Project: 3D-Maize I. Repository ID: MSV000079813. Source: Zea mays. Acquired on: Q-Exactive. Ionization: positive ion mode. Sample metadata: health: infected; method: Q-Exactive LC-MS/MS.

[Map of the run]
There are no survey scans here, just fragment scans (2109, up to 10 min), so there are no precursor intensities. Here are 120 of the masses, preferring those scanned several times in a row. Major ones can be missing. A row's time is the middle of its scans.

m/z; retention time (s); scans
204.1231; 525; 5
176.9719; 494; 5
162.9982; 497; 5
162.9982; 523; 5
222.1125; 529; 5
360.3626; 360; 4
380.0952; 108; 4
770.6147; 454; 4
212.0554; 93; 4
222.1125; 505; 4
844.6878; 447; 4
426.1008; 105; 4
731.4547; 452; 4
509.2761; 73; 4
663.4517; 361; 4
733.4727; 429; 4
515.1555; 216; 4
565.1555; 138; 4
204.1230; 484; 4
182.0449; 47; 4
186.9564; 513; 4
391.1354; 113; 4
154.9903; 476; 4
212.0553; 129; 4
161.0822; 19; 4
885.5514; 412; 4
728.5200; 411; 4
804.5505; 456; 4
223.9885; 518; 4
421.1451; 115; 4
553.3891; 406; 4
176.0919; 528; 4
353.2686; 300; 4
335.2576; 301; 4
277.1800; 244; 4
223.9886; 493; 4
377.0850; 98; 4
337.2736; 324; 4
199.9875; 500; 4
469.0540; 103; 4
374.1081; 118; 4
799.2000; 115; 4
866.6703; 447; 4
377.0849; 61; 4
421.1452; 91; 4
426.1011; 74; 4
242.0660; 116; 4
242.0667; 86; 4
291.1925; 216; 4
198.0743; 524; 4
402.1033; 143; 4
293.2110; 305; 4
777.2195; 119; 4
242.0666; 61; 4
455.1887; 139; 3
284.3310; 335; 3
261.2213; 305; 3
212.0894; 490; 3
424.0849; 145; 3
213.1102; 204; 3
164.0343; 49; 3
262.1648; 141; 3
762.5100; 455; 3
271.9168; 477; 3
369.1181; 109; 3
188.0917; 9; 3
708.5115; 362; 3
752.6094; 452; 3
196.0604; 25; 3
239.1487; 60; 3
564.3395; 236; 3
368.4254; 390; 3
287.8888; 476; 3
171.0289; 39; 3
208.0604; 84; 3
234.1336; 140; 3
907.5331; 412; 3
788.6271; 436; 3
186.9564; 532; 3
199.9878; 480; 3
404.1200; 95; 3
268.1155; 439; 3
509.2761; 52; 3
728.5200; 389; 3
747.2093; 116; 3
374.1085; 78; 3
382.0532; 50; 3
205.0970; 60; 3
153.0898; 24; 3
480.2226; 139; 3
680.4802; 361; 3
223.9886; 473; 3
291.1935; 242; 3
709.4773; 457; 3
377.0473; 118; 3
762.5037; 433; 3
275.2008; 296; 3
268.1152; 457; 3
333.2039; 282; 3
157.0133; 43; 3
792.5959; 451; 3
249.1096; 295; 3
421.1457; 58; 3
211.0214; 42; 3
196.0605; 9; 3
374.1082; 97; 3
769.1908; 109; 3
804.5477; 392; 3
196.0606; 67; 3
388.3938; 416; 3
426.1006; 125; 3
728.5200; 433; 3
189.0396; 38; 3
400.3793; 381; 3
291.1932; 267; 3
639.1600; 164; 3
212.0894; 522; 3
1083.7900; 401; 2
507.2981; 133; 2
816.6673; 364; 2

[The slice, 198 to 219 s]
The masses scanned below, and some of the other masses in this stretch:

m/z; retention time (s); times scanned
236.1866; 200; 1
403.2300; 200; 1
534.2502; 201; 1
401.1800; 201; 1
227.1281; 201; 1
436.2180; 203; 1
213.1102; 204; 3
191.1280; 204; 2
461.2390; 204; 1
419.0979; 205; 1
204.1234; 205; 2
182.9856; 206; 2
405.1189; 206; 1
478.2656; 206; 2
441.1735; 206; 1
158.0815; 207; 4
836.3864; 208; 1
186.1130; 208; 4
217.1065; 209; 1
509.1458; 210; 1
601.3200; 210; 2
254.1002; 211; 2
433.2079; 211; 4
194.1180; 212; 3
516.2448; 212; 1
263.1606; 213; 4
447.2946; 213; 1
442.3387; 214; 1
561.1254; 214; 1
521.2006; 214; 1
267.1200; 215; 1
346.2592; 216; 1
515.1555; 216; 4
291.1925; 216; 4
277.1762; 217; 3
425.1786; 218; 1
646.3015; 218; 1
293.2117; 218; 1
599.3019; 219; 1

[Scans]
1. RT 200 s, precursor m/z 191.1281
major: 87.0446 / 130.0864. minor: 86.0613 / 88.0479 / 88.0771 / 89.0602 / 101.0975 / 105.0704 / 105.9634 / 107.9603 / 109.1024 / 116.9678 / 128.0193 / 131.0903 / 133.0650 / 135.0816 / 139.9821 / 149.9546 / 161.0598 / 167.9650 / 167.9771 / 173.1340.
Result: Ion C9H19O4+, likely [M+H]+ of C9H18O4; structure open. Much of the strong signal is not assigned to this ion.

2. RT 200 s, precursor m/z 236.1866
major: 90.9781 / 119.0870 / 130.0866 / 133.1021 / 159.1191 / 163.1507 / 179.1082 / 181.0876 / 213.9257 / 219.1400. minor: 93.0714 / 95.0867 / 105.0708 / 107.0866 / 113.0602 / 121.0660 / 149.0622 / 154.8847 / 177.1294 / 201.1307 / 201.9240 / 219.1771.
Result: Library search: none. No formula scored well.

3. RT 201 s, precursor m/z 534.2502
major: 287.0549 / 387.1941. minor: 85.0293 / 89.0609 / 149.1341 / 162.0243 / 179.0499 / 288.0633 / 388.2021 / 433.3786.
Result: Ion C23H40N3O9S+, likely [M+H]+ of C23H39N3O9S; structure open. Class: Carboxylic acids and derivatives. This scan alone may not settle the call.
Annotated peaks: 388.2021 C15H34NO8S+; 162.0243 C8H6N2S+•

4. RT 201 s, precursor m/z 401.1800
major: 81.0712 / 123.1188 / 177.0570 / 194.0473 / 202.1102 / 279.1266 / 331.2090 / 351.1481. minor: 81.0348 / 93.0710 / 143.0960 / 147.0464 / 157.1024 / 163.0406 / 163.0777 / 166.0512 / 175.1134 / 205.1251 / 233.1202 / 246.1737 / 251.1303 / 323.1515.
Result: The ion is C19H29O9+. This scan alone may not settle the call. Much of the strong signal is not assigned to this ion.

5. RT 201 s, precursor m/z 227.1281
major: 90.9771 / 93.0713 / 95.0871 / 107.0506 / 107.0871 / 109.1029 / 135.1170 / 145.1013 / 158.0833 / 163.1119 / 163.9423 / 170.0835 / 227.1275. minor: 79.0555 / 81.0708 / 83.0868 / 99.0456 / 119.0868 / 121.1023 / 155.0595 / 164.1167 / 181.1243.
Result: The ion is C12H19O4+. This scan alone may not settle the call.

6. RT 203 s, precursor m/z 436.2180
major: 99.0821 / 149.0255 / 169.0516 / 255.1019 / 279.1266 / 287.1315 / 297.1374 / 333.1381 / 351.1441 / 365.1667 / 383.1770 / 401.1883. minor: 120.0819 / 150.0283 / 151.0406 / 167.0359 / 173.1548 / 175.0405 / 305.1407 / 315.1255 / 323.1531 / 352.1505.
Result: Ion formula probably C19H34NO10+. This scan alone may not settle the call.

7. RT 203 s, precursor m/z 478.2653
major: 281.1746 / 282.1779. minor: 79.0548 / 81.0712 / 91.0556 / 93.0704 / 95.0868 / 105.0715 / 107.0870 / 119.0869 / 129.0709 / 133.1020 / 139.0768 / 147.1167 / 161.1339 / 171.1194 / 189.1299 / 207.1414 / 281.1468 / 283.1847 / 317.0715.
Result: Ion C22H40NO10+, likely [M+NH4]+ of C22H36O10; structure open. This scan alone may not settle the call.
Annotated peaks: 281.1746 C16H25O4+; 147.1167 C11H15+; 93.0704 C7H9+; 79.0548 C6H7+

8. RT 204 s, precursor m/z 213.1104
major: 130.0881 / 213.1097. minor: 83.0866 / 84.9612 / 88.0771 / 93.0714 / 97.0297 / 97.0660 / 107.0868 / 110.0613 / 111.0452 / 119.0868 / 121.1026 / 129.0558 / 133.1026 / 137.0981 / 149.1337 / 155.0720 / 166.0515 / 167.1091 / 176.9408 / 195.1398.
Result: Comes out with scan 1, and the two masses fit one molecule, C9H18O4, as [M+H]+ there and [M+Na]+ here. That would make the ion C9H18NaO4+.

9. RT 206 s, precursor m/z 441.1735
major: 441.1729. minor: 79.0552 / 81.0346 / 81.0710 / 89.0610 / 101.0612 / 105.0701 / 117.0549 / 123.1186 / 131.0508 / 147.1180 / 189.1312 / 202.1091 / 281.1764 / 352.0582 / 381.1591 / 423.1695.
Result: Ion formula probably C19H30NaO10+. Another ion of the same compound would help confirm this.

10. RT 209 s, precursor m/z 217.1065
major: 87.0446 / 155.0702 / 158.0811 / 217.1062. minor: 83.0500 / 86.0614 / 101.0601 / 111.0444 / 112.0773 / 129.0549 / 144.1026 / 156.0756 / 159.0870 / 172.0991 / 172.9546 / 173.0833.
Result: Ion formula probably C9H14N4NaO+. This spectrum alone may not be enough to confirm it.

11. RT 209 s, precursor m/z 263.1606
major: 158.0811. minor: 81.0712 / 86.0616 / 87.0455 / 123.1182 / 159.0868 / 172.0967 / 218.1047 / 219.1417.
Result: Ion formula probably C11H23N2O5+. Another ion of the same compound would help confirm this.
Annotated peaks: 172.0967 C8H14NO3+ (loss of C3H9NO2); 158.0811 C7H12NO3+

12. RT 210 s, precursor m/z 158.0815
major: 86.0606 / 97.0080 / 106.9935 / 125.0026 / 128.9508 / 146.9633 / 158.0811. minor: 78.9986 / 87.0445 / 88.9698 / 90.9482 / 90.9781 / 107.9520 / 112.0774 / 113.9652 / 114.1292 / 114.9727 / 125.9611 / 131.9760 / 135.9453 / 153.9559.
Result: The ion is C7H12NO3+. Another ion of the same compound would help confirm this. Much of the strong signal is not assigned to this ion.

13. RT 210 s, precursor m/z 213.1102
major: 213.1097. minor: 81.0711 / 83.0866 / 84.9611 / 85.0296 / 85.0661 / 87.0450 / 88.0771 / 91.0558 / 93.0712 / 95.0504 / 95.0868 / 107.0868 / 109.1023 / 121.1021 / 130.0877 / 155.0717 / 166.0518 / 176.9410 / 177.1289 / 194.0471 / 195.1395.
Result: Comes out with scan 1, and the two masses fit one molecule, C9H18O4, as [M+H]+ there and [M+Na]+ here. The ion is then C9H18NaO4+.

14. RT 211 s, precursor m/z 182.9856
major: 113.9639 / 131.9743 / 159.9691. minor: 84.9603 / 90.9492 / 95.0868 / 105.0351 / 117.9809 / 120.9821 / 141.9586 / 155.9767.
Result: Reads as inorganic or metal-containing ion.

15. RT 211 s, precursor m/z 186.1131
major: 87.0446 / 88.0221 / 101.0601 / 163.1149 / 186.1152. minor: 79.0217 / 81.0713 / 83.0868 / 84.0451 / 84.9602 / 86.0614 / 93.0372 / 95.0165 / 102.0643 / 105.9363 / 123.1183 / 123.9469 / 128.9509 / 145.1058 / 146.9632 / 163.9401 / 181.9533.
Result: Ion formula probably C9H16NO3+.
Annotated peaks: 101.0601 C5H9O2+ (loss of C4H7NO); 87.0446 C4H7O2+ (loss of C5H9NO); 84.0451 C4H6NO+

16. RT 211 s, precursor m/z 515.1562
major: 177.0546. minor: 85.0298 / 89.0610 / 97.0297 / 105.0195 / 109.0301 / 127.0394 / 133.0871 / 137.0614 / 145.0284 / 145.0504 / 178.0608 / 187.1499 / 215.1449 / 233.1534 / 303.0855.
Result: Ion formula probably C26H27O11+.
Annotated peaks: 233.1534 C15H21O2+; 177.0546 C10H9O3+; 145.0284 C9H5O2+; 127.0394 C6H7O3+
Ranked candidates for C26H28O12 [M+H-H2O]+: COc1cc(C=CC(=O)OC2C(O)C(O)C(O)C(OC(=O)C=Cc3ccc(O)c(OC)c3)C2O)ccc1O (0.09); COc1cc(C=CC(=O)OC2C(O)C(O)C(OC(=O)C=Cc3ccc(O)c(OC)c3)C(O)C2O)ccc1O (0.06); not listed (0.85)

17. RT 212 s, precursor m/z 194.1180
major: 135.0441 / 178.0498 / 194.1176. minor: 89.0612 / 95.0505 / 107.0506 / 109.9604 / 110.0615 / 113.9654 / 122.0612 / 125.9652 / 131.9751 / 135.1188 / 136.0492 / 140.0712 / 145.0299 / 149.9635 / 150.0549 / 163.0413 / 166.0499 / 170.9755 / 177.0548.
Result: Ion C11H16NO2+, likely [M+H]+ of C11H15NO2; structure open.
Annotated peaks: 194.1176 precursor; 150.0549 C8H8NO2+ (loss of C3H8); 140.0712 C7H10NO2+ (loss of C4H6); 135.0441 C8H7O2+ (loss of C3H9N); 122.0612 C7H8NO+ (loss of C4H8O)

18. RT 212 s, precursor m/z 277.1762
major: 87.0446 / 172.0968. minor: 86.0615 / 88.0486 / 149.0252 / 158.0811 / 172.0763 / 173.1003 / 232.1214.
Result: Ion formula probably C12H25N2O5+.
Annotated peaks: 172.0968 C8H14NO3+; 158.0811 C7H12NO3+; 87.0446 C4H7O2+

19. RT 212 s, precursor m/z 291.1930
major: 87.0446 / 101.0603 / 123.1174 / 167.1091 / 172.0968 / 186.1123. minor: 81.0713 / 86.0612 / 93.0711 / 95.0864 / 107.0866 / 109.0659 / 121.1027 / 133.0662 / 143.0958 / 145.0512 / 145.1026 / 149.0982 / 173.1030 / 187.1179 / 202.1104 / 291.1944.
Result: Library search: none. No formula scored well. Small ions: 123.1174 C9H15+, 101.0603 C5H9O2+, 95.0864 C7H11+, 87.0446 C4H7O2+.

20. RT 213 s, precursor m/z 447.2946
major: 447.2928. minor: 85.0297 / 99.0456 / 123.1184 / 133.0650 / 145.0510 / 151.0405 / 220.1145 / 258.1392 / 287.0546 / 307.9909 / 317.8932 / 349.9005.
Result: Ion formula probably C21H44NaO8+. Another ion of the same compound would help confirm this.

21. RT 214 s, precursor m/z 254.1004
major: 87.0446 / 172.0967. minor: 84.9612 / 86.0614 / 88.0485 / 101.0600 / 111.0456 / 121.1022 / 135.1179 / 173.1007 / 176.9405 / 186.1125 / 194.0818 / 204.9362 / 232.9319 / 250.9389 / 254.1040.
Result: [M+Na]+ of C10H17NO5; best candidate, uncertain: 2-[acetyl(2-acetyloxyethyl)amino]ethyl acetate, CC(=O)OCCN(CCOC(C)=O)C(C)=O. Class: Carboxylic acids and derivatives.
Annotated peaks: 194.0818 C10H12NO3+; 186.1125 C9H16NO3+ (loss of CHNaO2); 172.0967 C8H14NO3+ (loss of C2H3NaO2); 101.0600 C5H9O2+; 87.0446 C4H7O2+
Ranked candidates for C10H17NO5 [M+Na]+: 2-[acetyl(2-acetyloxyethyl)amino]ethyl acetate, CC(=O)OCCN(CCOC(C)=O)C(C)=O (0.63); not listed (0.37)

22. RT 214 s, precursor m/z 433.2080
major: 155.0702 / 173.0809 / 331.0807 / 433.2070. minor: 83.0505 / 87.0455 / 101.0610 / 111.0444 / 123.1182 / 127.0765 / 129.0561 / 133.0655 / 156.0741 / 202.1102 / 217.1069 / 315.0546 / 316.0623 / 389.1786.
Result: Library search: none. Candidate ion formulas, none certain: C21H29N4O6+ 0.11. Small ions: 111.0444 C6H7O2+.

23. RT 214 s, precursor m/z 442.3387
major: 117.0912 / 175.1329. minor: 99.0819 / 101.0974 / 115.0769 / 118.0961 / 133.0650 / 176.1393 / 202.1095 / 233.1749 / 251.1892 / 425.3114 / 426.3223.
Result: [M+NH4]+ of C21H44O8, probably PPG (7), CC(O)COC(C)COC(C)COC(C)COC(C)COC(C)COC(C)CO.
Annotated peaks: 425.3114 C21H45O8+ (loss of NH3); 233.1749 C12H25O4+; 175.1329 C9H19O3+; 133.0650 C9H9O+; 117.0912 C6H13O2+
Ranked candidates for C21H44O8 [M+NH4]+: PPG (7), CC(O)COC(C)COC(C)COC(C)COC(C)COC(C)COC(C)CO (0.74); CC(O)COCC(C)OCC(C)OCC(C)OCC(C)OCC(C)OCC(C)O (0.04); not listed (0.22)

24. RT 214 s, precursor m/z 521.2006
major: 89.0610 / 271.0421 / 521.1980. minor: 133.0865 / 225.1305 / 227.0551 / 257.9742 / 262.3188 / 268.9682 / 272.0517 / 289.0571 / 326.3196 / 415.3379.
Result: The ion is C24H34NaO11+. This scan alone may not settle the call.
Annotated peaks: 521.1980 precursor; 289.0571 C11H13O9+; 271.0421 C9H12NaO8+; 227.0551 C10H11O6+; 133.0865 C6H13O3+

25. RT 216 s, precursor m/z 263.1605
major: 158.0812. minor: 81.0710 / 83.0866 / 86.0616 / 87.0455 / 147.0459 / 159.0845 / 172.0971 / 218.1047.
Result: Ion formula probably C11H23N2O5+. This scan alone may not settle the call.
Annotated peaks: 172.0971 C8H14NO3+ (loss of C3H9NO2); 158.0812 C7H12NO3+

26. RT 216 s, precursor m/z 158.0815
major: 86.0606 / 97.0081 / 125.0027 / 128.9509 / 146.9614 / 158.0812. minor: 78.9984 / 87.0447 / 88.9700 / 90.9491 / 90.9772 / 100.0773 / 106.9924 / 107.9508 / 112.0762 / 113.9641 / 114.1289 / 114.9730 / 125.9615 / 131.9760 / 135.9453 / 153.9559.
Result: The ion is C7H12NO3+. Another ion of the same compound would help confirm this. Much of the strong signal is not assigned to this ion.

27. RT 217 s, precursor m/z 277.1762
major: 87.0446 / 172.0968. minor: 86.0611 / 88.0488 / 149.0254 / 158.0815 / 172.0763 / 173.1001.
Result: Ion formula probably C12H25N2O5+.
Annotated peaks: 172.0968 C8H14NO3+; 158.0815 C7H12NO3+; 87.0446 C4H7O2+

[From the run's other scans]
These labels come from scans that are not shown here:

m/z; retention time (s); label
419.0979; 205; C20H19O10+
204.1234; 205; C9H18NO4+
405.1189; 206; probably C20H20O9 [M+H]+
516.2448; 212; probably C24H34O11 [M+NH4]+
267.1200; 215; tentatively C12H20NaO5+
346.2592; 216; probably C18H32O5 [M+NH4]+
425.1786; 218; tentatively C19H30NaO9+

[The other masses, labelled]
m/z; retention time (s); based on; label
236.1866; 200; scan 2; unlabelled
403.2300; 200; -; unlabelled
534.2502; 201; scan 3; probably C23H39N3O9S [M+H]+
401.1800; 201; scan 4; probably C19H29O9+ (the spectrum may be mixed)
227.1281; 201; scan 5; probably C12H19O4+
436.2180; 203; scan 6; tentatively C19H34NO10+
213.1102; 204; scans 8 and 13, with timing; probably [M+Na]+ of the molecule that gives 191.1280 (C9H18O4)
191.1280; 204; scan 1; probably C9H18O4 [M+H]+ (the spectrum may be mixed)
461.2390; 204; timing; probably [M+H]+ of the molecule that gives 478.2656 (C22H36O10)
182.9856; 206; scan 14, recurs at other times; probably an inorganic or metal-containing ion (perhaps background, or a peak's tail)
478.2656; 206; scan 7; probably C22H36O10 [M+NH4]+
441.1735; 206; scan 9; tentatively C19H30NaO10+
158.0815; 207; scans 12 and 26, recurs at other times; probably C7H12NO3+ (the spectrum may be mixed) (perhaps background, or a peak's tail)
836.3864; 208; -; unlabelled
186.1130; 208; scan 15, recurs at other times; tentatively C9H16NO3+ (perhaps background, or a peak's tail)
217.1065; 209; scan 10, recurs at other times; tentatively C9H14N4NaO+ (perhaps background, or a peak's tail)
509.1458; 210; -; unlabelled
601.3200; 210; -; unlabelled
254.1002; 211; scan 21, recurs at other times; tentatively 2-[acetyl(2-acetyloxyethyl)amino]ethyl acetate, C10H17NO5 [M+Na]+, usually a lab contaminant (perhaps background, or a peak's tail)
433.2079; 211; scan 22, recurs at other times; unlabelled (perhaps background, or a peak's tail)
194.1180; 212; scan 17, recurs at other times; probably C11H15NO2 [M+H]+ (perhaps background, or a peak's tail)
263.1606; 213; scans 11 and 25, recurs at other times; tentatively C11H23N2O5+ (perhaps background, or a peak's tail)
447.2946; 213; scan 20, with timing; probably [M+Na]+ of the molecule that gives 442.3387 (likely PPG (7)), usually a lab contaminant
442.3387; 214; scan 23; likely PPG (7), C21H44O8 [M+NH4]+, usually a lab contaminant
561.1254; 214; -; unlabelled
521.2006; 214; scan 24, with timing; probably [M+Na]+ of the molecule that gives 516.2448 (C24H34O11)
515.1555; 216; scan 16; tentatively C26H27O11+
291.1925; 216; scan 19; unlabelled
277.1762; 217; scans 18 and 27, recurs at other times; tentatively C12H25N2O5+ (perhaps background, or a peak's tail)
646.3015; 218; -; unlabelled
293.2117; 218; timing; probably [M+H-2H2O]+ of the molecule that gives 346.2592 (C18H32O5)
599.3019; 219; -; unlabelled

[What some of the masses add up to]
- At 204 s, 2 masses probably come from one molecule, C9H18O4: 191.1280 [M+H]+ and 213.1102 [M+Na]+.
- At 206 s, 2 masses probably come from one molecule, C22H36O10: 478.2656 [M+NH4]+ and 461.2390 [M+H]+.
- At 212 s, 2 masses probably come from one molecule, C24H34O11: 516.2448 [M+NH4]+ and 521.2006 [M+Na]+.
- At 214 s, 2 masses probably come from one molecule, likely PPG (7) (C21H44O8), usually a lab contaminant: 442.3387 [M+NH4]+ and 447.2946 [M+Na]+.
- At 216 s, 2 masses probably come from one molecule, C18H32O5: 346.2592 [M+NH4]+ and 293.2117 [M+H-2H2O]+.